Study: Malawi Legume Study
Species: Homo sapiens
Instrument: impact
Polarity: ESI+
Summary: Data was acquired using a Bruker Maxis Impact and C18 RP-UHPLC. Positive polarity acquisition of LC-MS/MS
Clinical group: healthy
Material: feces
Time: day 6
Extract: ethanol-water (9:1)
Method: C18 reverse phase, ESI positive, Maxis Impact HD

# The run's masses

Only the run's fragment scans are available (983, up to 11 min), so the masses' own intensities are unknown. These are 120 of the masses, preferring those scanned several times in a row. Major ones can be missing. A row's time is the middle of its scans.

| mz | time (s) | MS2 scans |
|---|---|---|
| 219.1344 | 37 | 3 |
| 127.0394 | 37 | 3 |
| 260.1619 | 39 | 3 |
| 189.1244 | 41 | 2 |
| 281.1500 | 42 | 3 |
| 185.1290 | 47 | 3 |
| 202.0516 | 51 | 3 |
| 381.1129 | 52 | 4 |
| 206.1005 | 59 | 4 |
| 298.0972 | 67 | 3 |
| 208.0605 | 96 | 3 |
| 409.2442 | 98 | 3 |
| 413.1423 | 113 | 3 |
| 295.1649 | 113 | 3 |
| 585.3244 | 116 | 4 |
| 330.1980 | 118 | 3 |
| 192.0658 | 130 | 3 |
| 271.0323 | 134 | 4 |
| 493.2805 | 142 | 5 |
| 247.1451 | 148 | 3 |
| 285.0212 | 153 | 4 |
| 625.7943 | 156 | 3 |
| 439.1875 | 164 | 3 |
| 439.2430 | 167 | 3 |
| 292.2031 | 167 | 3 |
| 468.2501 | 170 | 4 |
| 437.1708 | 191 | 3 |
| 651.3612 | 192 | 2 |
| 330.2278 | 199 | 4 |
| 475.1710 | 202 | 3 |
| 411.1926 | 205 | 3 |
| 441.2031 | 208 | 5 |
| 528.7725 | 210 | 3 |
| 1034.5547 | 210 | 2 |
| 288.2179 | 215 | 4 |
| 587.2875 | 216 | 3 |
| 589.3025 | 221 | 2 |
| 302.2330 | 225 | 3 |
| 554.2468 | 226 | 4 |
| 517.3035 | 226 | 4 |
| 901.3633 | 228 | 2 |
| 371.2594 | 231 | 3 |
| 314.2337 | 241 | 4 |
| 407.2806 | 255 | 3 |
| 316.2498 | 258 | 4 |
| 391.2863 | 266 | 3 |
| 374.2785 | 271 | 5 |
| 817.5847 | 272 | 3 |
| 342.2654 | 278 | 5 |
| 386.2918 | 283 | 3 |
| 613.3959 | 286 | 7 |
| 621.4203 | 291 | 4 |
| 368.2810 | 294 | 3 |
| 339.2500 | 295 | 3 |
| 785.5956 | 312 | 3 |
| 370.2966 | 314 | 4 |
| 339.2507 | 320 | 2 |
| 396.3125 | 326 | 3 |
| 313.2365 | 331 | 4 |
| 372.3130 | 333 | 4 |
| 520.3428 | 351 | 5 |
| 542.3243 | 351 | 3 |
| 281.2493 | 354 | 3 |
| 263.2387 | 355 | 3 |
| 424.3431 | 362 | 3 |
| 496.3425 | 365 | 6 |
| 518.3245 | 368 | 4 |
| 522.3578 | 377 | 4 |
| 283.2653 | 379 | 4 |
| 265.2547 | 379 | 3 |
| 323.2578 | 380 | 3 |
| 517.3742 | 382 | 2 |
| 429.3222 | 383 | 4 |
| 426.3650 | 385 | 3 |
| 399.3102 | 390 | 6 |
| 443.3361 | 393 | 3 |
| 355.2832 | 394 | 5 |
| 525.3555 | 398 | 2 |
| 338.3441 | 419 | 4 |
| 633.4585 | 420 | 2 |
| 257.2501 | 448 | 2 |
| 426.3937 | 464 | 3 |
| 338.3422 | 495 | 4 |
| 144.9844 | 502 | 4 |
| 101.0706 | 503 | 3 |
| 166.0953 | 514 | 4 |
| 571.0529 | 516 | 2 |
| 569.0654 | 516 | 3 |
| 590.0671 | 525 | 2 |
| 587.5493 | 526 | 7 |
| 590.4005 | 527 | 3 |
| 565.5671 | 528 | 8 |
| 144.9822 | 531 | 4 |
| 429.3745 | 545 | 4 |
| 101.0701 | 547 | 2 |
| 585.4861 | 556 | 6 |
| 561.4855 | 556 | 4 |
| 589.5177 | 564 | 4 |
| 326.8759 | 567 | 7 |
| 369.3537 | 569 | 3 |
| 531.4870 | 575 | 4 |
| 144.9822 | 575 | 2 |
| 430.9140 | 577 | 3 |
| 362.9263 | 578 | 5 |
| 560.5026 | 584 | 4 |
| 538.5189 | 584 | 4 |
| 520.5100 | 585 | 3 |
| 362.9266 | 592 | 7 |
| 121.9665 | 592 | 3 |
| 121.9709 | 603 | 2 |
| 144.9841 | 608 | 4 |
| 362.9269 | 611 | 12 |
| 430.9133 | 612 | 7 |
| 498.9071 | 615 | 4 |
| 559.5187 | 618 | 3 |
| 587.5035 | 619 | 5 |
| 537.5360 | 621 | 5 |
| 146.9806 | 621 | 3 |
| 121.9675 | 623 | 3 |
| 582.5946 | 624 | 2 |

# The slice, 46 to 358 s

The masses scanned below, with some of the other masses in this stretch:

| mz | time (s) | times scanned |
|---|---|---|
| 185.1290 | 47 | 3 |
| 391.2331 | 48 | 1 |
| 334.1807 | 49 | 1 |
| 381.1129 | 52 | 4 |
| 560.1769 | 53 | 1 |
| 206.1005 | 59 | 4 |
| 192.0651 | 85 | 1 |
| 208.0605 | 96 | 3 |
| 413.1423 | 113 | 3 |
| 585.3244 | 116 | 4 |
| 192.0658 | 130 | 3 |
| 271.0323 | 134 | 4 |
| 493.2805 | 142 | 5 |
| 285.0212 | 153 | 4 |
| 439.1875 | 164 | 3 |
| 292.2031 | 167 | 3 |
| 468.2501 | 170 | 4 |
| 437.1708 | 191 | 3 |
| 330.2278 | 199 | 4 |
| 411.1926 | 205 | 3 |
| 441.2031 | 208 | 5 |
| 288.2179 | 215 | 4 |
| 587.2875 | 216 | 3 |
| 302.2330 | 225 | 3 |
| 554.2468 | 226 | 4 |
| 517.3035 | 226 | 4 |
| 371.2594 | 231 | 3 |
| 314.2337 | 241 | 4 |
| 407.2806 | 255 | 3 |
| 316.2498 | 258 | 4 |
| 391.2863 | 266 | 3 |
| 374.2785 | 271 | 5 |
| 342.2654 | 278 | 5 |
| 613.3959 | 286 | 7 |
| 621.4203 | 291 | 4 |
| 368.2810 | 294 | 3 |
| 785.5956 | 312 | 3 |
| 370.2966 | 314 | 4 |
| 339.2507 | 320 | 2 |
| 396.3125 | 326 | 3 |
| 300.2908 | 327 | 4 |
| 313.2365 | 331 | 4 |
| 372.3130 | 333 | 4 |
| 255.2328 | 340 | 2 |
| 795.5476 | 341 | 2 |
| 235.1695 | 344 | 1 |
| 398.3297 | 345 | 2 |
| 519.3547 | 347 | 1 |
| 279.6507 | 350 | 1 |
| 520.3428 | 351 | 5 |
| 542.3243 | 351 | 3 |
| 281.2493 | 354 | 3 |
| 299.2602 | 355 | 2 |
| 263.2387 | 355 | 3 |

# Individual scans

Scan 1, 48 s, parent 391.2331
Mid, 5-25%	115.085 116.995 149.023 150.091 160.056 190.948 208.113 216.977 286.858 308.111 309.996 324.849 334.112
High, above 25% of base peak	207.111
Likely formula C9H16N2O2 ([2M+Na]+, ion C18H32N4NaO4+). This ion alone may not settle the call.

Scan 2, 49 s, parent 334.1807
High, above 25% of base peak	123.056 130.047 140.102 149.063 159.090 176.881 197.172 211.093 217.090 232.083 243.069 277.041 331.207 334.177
Unassigned.

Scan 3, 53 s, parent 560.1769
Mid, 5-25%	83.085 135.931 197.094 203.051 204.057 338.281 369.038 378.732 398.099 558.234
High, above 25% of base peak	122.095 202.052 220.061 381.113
Fragments with one fitting formula: 83.085 C6H11+.

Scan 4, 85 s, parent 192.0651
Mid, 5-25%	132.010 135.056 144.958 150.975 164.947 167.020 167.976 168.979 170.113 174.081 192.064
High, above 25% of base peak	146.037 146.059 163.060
Losses from the precursor: CH2O2 to 146.059. Likely formula C10H9NO3 ([M+H]+, ion C10H10NO3+).
Structure candidates for C10H9NO3 [M+H]+, most likely first:
- 2-oxo-1,2,3,4-tetrahydroquinoline-4-carboxylic acid, O=C(O)C1CC(O)=Nc2ccccc21: 0.13
- none of these: 0.87

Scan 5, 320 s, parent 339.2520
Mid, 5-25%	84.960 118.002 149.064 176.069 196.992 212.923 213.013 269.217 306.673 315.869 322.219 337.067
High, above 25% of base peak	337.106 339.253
Tentative composition C18H36NaO4+. A better scan would help confirm this. Much of the strong signal is not assigned to this ion.

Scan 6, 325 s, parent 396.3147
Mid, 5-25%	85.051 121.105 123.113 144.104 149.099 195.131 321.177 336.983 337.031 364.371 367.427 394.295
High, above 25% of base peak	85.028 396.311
Tentative composition C23H42NO4+. A better scan would help confirm this.

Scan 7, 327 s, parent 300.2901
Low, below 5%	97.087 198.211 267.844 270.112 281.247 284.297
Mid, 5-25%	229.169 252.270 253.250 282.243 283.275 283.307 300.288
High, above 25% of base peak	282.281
Losses from the precursor: H2O to 282.281. Likely formula C18H37NO2 ([M+H]+, ion C18H38NO2+).

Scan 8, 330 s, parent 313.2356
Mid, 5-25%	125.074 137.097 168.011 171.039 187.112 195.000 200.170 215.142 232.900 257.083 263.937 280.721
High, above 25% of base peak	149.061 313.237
Tentative composition C18H33O4+. A better scan would help confirm this.

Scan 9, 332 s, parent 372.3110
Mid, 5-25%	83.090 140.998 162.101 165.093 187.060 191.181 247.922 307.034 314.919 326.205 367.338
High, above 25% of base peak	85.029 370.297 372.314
Tentative composition C21H42NO4+.

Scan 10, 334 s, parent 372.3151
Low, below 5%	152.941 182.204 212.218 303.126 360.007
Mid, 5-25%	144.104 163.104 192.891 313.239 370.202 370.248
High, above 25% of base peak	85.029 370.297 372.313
Fragments with one fitting formula: 85.029 C4H5O2+.

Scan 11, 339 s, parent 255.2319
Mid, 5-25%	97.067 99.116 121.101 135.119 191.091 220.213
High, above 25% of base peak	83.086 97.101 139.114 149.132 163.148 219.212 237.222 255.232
Losses from the precursor: H2O to 237.222, 2 H2O to 219.212. Composition C16H31O2+; not identified further.

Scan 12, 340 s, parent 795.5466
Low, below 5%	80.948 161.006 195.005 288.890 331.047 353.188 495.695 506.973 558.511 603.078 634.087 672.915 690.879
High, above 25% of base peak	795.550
Tentative composition C39H80NaO14+. This ion alone may not settle the call.

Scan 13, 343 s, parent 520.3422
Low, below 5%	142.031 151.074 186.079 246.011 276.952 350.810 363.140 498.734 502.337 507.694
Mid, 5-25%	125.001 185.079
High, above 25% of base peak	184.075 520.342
Likely formula C26H50NO7P ([M+H]+, ion C26H51NO7P+). Class: Glycerophospholipids. A better scan would help confirm this.

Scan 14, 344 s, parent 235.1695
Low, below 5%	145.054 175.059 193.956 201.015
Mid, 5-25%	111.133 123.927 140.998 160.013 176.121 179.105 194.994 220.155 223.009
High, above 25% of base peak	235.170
Tentative composition C15H23O2+.

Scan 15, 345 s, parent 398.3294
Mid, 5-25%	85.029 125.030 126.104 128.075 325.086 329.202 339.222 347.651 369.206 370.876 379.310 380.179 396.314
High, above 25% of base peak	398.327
Tentative composition C23H44NO4+. A better scan would help confirm this.

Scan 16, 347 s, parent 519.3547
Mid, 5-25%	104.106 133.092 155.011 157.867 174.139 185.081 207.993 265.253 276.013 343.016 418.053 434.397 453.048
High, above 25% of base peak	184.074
A weak lead: SM 21:2;O2, C26H51N2O6P, [M+H]+.

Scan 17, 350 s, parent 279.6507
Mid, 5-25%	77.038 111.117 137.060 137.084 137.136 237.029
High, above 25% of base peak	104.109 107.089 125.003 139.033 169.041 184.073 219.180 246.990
No confident match or formula.

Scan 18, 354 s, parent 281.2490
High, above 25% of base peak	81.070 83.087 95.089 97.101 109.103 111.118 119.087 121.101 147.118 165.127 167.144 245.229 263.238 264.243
Losses from the precursor: H2O to 263.238. Likely formula C18H32O2 ([M+H]+, ion C18H33O2+).

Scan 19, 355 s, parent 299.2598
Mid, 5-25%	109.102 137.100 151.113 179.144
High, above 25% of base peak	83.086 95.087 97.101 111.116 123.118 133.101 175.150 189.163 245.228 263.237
Losses from the precursor: 2 H2O to 263.237, 3 H2O to 245.228. Composition C18H35O3+; not identified further.

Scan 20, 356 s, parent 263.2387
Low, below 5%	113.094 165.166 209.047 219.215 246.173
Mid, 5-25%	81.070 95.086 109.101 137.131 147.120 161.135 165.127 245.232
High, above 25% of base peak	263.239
Composition C18H31O+; not identified further.

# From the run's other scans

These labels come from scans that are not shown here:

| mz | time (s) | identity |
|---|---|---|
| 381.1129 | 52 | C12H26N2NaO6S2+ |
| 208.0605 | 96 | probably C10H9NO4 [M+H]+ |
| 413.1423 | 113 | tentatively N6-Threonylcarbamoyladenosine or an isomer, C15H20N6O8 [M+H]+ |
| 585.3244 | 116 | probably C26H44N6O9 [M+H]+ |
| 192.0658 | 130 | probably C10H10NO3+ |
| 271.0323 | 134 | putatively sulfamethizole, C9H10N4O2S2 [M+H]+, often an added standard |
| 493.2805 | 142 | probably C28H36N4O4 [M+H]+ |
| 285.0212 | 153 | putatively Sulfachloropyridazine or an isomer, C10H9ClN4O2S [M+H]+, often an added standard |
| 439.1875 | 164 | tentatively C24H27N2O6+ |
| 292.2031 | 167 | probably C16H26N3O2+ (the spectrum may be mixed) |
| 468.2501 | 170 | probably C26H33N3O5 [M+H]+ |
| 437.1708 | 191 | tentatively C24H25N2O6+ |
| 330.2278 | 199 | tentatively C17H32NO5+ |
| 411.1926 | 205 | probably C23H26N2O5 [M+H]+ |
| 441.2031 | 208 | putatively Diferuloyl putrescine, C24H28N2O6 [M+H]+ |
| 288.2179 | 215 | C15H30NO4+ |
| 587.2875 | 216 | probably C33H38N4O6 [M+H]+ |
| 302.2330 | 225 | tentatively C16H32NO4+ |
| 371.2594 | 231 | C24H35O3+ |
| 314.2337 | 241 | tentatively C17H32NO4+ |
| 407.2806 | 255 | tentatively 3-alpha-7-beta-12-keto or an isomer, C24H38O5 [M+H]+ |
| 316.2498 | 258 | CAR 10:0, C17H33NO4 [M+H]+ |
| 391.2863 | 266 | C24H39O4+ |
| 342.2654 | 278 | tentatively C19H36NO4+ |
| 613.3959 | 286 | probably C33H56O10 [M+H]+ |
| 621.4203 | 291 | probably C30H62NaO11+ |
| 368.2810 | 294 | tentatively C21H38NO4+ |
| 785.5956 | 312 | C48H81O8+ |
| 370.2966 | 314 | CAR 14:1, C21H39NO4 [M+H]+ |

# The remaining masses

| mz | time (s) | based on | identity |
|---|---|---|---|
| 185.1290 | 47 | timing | probably [M+H]+ of the molecule that gives 391.2331 (C9H16N2O2) |
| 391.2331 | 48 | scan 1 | probably C9H16N2O2 [2M+Na]+ |
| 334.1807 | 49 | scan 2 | not assigned |
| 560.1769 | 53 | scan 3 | not assigned |
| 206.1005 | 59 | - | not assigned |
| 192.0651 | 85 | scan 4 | probably C10H9NO3 [M+H]+ |
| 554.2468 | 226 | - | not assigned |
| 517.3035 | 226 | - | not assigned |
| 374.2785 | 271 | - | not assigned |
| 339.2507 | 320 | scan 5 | tentatively C18H36NaO4+ (the spectrum may be mixed) |
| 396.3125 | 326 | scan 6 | tentatively C23H42NO4+ |
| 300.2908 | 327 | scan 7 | probably C18H37NO2 [M+H]+ |
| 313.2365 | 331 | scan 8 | tentatively C18H33O4+ |
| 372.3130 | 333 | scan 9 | tentatively C21H42NO4+ |
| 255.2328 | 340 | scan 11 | probably C16H31O2+ |
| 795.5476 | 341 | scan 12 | tentatively C39H80NaO14+ |
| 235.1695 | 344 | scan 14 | tentatively C15H23O2+ |
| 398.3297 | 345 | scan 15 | tentatively C23H44NO4+ |
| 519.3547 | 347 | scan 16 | tentatively SM 21:2;O2, C26H51N2O6P [M+H]+ |
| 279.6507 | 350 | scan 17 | not assigned |
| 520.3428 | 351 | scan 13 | probably C26H50NO7P [M+H]+ |
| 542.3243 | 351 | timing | probably [M+Na]+ of the molecule that gives 520.3428 (C26H50NO7P) |
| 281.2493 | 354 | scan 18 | probably C18H32O2 [M+H]+ |
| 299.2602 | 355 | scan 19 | C18H35O3+ |
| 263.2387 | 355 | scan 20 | probably C18H31O+ |

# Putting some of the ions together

- At 48 s, 2 masses probably come from one molecule, C9H16N2O2: 391.2331 [2M+Na]+ and 185.1290 [M+H]+.
- At 351 s, 2 masses probably come from one molecule, C26H50NO7P: 520.3428 [M+H]+ and 542.3243 [M+Na]+.